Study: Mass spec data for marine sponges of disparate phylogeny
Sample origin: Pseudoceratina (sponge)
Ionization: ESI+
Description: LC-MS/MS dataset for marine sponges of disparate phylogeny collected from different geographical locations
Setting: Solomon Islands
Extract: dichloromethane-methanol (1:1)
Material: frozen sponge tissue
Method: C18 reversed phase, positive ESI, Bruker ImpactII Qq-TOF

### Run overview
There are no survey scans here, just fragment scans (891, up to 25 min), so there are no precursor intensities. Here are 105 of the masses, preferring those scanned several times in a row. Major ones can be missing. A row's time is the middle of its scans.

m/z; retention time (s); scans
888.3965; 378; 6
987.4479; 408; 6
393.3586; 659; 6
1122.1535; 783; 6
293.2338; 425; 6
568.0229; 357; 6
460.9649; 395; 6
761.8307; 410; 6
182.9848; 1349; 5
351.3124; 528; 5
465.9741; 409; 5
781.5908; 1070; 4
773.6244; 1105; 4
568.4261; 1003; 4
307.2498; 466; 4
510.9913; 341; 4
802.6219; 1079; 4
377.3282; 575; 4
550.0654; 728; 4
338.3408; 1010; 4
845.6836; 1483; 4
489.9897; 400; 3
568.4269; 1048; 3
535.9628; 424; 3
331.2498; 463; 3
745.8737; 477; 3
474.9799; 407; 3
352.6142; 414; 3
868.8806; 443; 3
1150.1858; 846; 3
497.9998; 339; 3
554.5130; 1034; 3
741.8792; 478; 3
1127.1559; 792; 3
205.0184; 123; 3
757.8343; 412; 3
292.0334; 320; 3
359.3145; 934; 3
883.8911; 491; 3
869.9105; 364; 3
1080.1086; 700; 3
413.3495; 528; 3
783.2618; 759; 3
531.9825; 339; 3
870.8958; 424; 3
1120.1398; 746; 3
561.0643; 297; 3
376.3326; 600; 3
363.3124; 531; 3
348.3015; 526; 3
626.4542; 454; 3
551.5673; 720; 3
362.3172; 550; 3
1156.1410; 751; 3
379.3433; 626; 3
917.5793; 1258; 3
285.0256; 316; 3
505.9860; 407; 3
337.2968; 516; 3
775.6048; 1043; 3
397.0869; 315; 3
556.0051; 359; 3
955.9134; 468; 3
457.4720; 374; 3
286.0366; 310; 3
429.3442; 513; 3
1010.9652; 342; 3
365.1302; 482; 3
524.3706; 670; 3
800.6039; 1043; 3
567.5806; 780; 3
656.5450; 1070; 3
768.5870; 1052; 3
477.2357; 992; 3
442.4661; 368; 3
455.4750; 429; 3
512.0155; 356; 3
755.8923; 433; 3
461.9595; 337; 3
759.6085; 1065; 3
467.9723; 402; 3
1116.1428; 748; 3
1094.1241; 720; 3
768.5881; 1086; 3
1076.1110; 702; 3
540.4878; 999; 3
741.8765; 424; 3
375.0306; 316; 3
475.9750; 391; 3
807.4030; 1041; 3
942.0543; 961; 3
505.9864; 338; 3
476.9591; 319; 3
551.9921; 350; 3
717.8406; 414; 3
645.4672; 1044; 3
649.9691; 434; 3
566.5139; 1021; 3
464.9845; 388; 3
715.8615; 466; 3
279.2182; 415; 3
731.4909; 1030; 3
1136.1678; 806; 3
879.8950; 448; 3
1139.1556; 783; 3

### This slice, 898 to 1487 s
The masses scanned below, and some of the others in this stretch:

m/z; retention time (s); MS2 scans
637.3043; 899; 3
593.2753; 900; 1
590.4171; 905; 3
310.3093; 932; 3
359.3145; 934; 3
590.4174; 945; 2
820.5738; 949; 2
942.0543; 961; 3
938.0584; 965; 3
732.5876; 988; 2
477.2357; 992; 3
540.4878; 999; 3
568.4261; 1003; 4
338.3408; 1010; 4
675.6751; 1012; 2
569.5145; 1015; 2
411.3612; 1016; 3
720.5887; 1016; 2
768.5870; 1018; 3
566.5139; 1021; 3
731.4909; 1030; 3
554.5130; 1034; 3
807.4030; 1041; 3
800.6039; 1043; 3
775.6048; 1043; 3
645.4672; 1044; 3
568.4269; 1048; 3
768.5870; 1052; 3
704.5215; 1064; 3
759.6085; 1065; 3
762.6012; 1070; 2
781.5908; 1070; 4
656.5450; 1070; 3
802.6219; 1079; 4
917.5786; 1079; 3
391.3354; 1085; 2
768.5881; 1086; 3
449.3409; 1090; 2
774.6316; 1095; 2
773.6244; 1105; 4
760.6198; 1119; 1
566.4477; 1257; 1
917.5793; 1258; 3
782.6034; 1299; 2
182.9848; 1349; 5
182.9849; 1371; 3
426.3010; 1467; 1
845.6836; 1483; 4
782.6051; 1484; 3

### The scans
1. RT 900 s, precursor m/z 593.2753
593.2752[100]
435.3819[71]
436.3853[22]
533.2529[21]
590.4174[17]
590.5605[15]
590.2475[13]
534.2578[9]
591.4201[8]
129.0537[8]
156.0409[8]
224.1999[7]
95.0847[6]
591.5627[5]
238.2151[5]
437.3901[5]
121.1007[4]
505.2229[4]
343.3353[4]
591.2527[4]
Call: Precursor loses C2H4O2 to 533.2529. By mass alone: 121.1007 C9H13+.

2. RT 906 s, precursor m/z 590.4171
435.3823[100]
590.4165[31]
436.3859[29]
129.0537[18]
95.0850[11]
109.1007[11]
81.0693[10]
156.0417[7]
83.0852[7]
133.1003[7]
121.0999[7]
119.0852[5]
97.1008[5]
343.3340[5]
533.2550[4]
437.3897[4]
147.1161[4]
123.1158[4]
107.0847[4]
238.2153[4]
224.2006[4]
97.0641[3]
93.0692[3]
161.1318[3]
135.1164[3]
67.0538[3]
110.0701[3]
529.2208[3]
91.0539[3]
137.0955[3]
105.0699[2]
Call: Composition C31H61NO7P+; not identified further. Confidence 0.96. Likely class: Glycerophospholipids.
Peaks: 81.0693 = C6H9+ | 83.0852 = C6H11+ | 95.0850 = C7H11+ | 97.1008 = C7H13+ | 109.1007 = C8H13+ | 119.0852 = C9H11+ | 121.0999 = C9H13+ | 129.0537 = C6H9O3+ | 133.1003 = C10H13+ | 156.0417 = C3H11NO4P+ | 343.3340 = C25H43+ | 435.3823 = C28H51O3+ | 590.4165 = precursor

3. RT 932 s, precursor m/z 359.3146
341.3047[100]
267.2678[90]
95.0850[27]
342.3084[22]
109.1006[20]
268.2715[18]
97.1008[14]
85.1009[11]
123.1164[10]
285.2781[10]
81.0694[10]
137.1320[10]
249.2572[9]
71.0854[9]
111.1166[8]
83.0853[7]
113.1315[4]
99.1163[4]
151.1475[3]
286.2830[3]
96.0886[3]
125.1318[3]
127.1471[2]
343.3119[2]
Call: [M+H]+ of C21H42O4. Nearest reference: MG 18:0; the fit is partial. Branching and the place of the chain on the backbone are not determined. (monoacylglycerol).
Peaks: 71.0854 = C5H11+ | 81.0694 = C6H9+ | 83.0853 = C6H11+ | 85.1009 = C6H13+ | 95.0850 = C7H11+ | 97.1008 = C7H13+ | 99.1163 = C7H15+ | 109.1006 = C8H13+ | 111.1166 = C8H15+ | 123.1164 = C9H15+ | 125.1318 = C9H17+ | 137.1320 = C10H17+ | 151.1475 = C11H19+ | 249.2572 = C18H33+ | 267.2678 = C18H35O+ | 285.2781 = C18H37O2+ | 341.3047 = C21H41O3+

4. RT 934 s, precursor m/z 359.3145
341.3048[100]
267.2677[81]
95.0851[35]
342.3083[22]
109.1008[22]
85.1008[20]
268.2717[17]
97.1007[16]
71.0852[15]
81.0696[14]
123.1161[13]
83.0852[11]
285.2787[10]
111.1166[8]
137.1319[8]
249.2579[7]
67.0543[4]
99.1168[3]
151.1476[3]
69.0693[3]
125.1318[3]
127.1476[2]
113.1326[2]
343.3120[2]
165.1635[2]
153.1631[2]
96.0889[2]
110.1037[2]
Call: Tentative: MG 18:0 (C21H42O4, [M+H]+). (monoacylglycerol).
Peaks: 67.0543 = C5H7+ | 69.0693 = C5H9+ | 71.0852 = C5H11+ | 81.0696 = C6H9+ | 83.0852 = C6H11+ | 85.1008 = C6H13+ | 95.0851 = C7H11+ | 97.1007 = C7H13+ | 99.1168 = C7H15+ | 109.1008 = C8H13+ | 111.1166 = C8H15+ | 123.1161 = C9H15+ | 125.1318 = C9H17+ | 137.1319 = C10H17+ | 151.1476 = C11H19+ | 165.1635 = C12H21+ | 249.2579 = C18H33+ | 267.2677 = C18H35O+ | 285.2787 = C18H37O2+ | 341.3048 = C21H41O3+

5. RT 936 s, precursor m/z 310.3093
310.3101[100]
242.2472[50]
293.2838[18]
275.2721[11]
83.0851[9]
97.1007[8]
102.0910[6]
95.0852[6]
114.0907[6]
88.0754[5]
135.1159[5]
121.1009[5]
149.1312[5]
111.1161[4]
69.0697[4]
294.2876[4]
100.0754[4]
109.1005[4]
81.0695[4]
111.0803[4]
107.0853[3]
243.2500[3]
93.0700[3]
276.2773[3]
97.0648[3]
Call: C20H40NO+; most likely C20H39NO as [M+H]+. No structure assigned. Confidence 0.77.
Peaks: 69.0697 = C5H9+ | 81.0695 = C6H9+ | 83.0851 = C6H11+ | 88.0754 = C4H10NO+ | 93.0700 = C7H9+ | 95.0852 = C7H11+ | 97.0648 = C6H9O+ | 97.1007 = C7H13+ | 100.0754 = C5H10NO+ | 102.0910 = C5H12NO+ | 107.0853 = C8H11+ | 109.1005 = C8H13+ | 111.0803 = C7H11O+ | 111.1161 = C8H15+ | 114.0907 = C6H12NO+ | 121.1009 = C9H13+ | 135.1159 = C10H15+ | 149.1312 = C11H17+ | 242.2472 = C15H32NO+ | 275.2721 = C20H35+ | 293.2838 = C20H37O+ | 310.3101 = precursor

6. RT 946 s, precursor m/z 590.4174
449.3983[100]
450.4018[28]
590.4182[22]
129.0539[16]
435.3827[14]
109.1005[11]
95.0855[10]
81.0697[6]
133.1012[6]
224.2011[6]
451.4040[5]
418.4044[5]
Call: Composition C31H61NO7P+; not identified further. Confidence 0.95. Likely class: Glycerophospholipids.
Peaks: 81.0697 = C6H9+ | 95.0855 = C7H11+ | 109.1005 = C8H13+ | 129.0539 = C6H9O3+ | 133.1012 = C10H13+ | 224.2011 = C14H26NO+ | 418.4044 = C28H52NO+ | 435.3827 = C28H51O3+ | 449.3983 = C29H53O3+ | 590.4182 = precursor

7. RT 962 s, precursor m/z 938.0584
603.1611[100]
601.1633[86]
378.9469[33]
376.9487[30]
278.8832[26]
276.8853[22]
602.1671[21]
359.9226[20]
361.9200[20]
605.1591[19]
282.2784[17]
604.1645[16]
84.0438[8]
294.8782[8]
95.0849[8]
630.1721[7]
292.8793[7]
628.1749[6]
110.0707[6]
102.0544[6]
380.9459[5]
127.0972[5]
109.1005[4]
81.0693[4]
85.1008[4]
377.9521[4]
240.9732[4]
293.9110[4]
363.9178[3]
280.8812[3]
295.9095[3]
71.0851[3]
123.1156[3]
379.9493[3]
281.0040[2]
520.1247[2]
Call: By mass alone: 102.0544 C4H8NO2+, 95.0849 C7H11+, 84.0438 C4H6NO+.

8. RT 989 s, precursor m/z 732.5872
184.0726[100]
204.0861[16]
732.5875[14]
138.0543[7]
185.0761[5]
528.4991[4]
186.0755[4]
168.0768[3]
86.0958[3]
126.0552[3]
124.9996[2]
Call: Level 3: PC O-33:1 | C41H82NO7P | [M+H]+. Sum composition; the individual chains are not resolved.
Peaks: 138.0543 = C7H8NO2+ | 184.0726 = C5H15NO4P+ | 528.4991 = C32H66NO4+ | 732.5875 = precursor

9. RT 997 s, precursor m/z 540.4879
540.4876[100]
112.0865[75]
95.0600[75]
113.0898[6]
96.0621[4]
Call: Composition C35H62N3O+; not identified further. Confidence 0.99. Likely class: Fatty Acyls.
Peaks: 95.0600 = C5H7N2+ | 112.0865 = C5H10N3+ | 540.4876 = precursor

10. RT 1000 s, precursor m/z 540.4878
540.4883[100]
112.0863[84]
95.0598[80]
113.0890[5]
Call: Composition C35H62N3O+; not identified further. Confidence 0.99. Likely class: Fatty Acyls.
Peaks: 95.0598 = C5H7N2+ | 112.0863 = C5H10N3+ | 540.4883 = precursor

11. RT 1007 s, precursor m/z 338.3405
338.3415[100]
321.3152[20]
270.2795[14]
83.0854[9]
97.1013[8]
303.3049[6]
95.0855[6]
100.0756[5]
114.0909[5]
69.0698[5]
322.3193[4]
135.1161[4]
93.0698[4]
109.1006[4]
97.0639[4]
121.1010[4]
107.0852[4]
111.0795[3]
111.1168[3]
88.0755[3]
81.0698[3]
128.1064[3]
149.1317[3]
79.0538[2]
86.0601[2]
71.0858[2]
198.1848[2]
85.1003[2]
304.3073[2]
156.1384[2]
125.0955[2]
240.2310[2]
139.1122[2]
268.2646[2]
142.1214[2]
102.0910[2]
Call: Composition C22H44NO+; not identified further. Confidence 1.00. Likely class: Fatty Acyls.
Peaks: 69.0698 = C5H9+ | 71.0858 = C5H11+ | 79.0538 = C6H7+ | 81.0698 = C6H9+ | 83.0854 = C6H11+ | 85.1003 = C6H13+ | 86.0601 = C4H8NO+ | 88.0755 = C4H10NO+ | 93.0698 = C7H9+ | 95.0855 = C7H11+ | 97.0639 = C6H9O+ | 97.1013 = C7H13+ | 100.0756 = C5H10NO+ | 102.0910 = C5H12NO+ | 107.0852 = C8H11+ | 109.1006 = C8H13+ | 111.0795 = C7H11O+ | 111.1168 = C8H15+ | 114.0909 = C6H12NO+ | 121.1010 = C9H13+ | 125.0955 = C8H13O+ | 128.1064 = C7H14NO+ | 135.1161 = C10H15+ | 139.1122 = C9H15O+ | 142.1214 = C8H16NO+ | 149.1317 = C11H17+ | 156.1384 = C9H18NO+ | 198.1848 = C12H24NO+ | 240.2310 = C15H30NO+ | 268.2646 = C17H34NO+ | 270.2795 = C17H36NO+ | 303.3049 = C22H39+ | 321.3152 = C22H41O+ | 338.3415 = precursor

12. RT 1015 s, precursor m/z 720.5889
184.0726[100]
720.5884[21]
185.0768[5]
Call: Probably PC O-32:0, C40H82NO7P, as [M+H]+. Confidence 0.72.
Peaks: 184.0726 = C5H15NO4P+ | 720.5884 = precursor

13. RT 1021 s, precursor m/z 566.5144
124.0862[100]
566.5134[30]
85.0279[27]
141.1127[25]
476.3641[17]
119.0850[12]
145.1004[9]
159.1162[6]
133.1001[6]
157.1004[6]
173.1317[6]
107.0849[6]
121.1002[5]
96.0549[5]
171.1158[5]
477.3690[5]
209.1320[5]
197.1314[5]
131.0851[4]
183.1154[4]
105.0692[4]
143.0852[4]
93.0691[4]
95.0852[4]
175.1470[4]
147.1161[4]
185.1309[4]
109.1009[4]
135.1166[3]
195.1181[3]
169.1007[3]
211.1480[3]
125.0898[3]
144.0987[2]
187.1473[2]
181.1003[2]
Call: By mass alone: 173.1317 C13H17+, 159.1162 C12H15+, 157.1004 C12H13+, 145.1004 C11H13+, 119.0850 C9H11+, 107.0849 C8H11+, 85.0279 C4H5O2+.

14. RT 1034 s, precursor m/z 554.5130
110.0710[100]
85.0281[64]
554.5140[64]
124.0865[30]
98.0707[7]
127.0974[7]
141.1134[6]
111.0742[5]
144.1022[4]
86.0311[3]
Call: Tentative composition C34H68NO4+. Confidence 0.88. Likely class: Fatty Acyls.
Peaks: 85.0281 = C4H5O2+ | 144.1022 = C7H14NO2+ | 554.5140 = precursor

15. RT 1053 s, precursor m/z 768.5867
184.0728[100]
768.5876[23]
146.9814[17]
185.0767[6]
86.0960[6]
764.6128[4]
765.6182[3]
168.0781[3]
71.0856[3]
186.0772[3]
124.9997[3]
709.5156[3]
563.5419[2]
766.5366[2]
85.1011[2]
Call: Composition C44H83NO7P+; not identified further. Confidence 0.96. Likely class: Glycerophospholipids.
Peaks: 86.0960 = C5H12N+ | 184.0728 = C5H15NO4P+ | 768.5876 = precursor

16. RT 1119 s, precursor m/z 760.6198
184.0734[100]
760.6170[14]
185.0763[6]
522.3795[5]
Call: Probably PC O-35:1, C43H86NO7P, as [M+H]+. Confidence 0.82.
Peaks: 184.0734 = C5H15NO4P+ | 760.6170 = precursor

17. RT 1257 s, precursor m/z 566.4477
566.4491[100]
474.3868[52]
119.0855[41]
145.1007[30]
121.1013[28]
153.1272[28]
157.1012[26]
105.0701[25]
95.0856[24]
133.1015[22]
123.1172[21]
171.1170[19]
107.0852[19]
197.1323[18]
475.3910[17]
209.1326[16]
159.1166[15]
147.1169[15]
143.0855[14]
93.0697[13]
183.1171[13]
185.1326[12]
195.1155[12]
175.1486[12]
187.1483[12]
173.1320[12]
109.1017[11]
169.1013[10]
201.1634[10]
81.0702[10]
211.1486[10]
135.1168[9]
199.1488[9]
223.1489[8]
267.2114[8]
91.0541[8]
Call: By mass alone: 173.1320 C13H17+, 171.1170 C13H15+, 169.1013 C13H13+, 159.1166 C12H15+, 157.1012 C12H13+, 147.1169 C11H15+, 145.1007 C11H13+, 143.0855 C11H11+, 135.1168 C10H15+, 133.1015 C10H13+, 123.1172 C9H15+, 121.1013 C9H13+, 119.0855 C9H11+, 109.1017 C8H13+, 107.0852 C8H11+, 105.0701 C8H9+, 95.0856 C7H11+, 93.0697 C7H9+, 91.0541 C7H7+, 81.0702 C6H9+.

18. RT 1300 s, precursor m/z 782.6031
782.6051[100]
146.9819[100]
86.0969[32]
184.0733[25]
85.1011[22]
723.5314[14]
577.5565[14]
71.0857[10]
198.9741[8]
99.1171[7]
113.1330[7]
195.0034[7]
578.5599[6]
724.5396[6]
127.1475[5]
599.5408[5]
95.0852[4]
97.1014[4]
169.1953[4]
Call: C43H86NNaO7P+; most likely C43H86NO7P as [M+Na]+. No structure assigned. Confidence 0.71. Likely class: Glycerophospholipids.
Peaks: 71.0857 = C5H11+ | 85.1011 = C6H13+ | 86.0969 = C5H12N+ | 99.1171 = C7H15+ | 113.1330 = C8H17+ | 127.1475 = C9H19+ | 146.9819 = C2H5NaO4P+ | 599.5408 = C40H71O3+ | 723.5314 = C40H77NaO7P+ | 782.6051 = precursor

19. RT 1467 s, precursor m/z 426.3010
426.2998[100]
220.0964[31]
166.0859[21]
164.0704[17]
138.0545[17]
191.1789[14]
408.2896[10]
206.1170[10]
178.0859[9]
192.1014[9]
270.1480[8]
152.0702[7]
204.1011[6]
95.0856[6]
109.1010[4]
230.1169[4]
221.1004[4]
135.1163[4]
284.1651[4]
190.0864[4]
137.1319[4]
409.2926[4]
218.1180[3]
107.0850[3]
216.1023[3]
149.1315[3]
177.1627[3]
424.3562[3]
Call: C27H40NO3+; most likely C27H39NO3 as [M+H]+. No structure assigned. Confidence 0.80.
Peaks: 95.0856 = C7H11+ | 107.0850 = C8H11+ | 109.1010 = C8H13+ | 135.1163 = C10H15+ | 137.1319 = C10H17+ | 138.0545 = C7H8NO2+ | 149.1315 = C11H17+ | 152.0702 = C8H10NO2+ | 164.0704 = C9H10NO2+ | 166.0859 = C9H12NO2+ | 177.1627 = C13H21+ | 178.0859 = C10H12NO2+ | 190.0864 = C11H12NO2+ | 191.1789 = C14H23+ | 192.1014 = C11H14NO2+ | 204.1011 = C12H14NO2+ | 206.1170 = C12H16NO2+ | 216.1023 = C13H14NO2+ | 218.1180 = C13H16NO2+ | 220.0964 = C12H14NO3+ | 230.1169 = C14H16NO2+ | 270.1480 = C17H20NO2+ | 284.1651 = C18H22NO2+ | 408.2896 = C27H38NO2+ | 426.2998 = precursor

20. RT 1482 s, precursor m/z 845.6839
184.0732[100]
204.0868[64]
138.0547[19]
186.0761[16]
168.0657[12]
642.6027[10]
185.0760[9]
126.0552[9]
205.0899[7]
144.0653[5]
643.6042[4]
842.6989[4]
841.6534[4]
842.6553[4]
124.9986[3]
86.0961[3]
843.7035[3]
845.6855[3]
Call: Precursor loses C8H13NO5 to 642.6027. By mass alone: 126.0552 C6H8NO2+.

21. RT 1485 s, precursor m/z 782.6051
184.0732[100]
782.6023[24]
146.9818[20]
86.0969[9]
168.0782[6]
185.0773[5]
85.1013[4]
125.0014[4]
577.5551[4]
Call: Tentative composition C45H85NO7P+. Confidence 0.85.
Peaks: 86.0969 = C5H12N+ | 168.0782 = C5H15NO3P+ | 184.0732 = C5H15NO4P+ | 782.6023 = precursor

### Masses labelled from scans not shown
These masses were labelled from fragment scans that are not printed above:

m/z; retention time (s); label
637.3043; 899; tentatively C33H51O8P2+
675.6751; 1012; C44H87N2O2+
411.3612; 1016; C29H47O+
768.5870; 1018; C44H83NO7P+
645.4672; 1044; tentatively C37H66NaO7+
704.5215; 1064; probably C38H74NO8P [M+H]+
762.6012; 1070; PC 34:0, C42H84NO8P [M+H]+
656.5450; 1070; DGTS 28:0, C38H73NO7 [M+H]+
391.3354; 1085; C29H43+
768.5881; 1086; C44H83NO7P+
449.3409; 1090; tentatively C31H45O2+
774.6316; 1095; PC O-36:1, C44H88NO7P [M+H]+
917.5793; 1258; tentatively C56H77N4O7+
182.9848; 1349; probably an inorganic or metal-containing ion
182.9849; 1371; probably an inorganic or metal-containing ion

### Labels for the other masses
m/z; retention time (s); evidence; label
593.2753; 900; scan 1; unknown
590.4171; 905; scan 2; C31H61NO7P+
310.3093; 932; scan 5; probably C20H39NO [M+H]+
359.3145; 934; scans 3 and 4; tentatively MG 18:0 or an isomer, C21H42O4 [M+H]+
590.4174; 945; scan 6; C31H61NO7P+
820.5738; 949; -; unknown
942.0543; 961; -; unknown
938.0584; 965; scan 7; unknown
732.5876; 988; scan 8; PC O-33:1, C41H82NO7P [M+H]+
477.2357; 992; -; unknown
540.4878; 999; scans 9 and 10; C35H62N3O+
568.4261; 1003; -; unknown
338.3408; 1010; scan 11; C22H44NO+
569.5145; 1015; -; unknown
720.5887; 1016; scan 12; likely PC O-32:0, C40H82NO7P [M+H]+
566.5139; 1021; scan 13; unknown
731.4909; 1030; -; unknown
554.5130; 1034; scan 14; tentatively C34H68NO4+
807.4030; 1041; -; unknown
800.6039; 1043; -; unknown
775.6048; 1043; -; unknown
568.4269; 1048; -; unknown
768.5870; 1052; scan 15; C44H83NO7P+
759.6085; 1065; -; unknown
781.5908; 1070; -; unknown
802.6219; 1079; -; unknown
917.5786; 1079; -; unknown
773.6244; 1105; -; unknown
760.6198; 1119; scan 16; likely PC O-35:1, C43H86NO7P [M+H]+
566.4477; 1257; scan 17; unknown
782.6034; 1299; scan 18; probably C43H86NO7P [M+Na]+
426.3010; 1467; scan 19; probably C27H39NO3 [M+H]+
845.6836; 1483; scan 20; unknown
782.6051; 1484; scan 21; tentatively C45H85NO7P+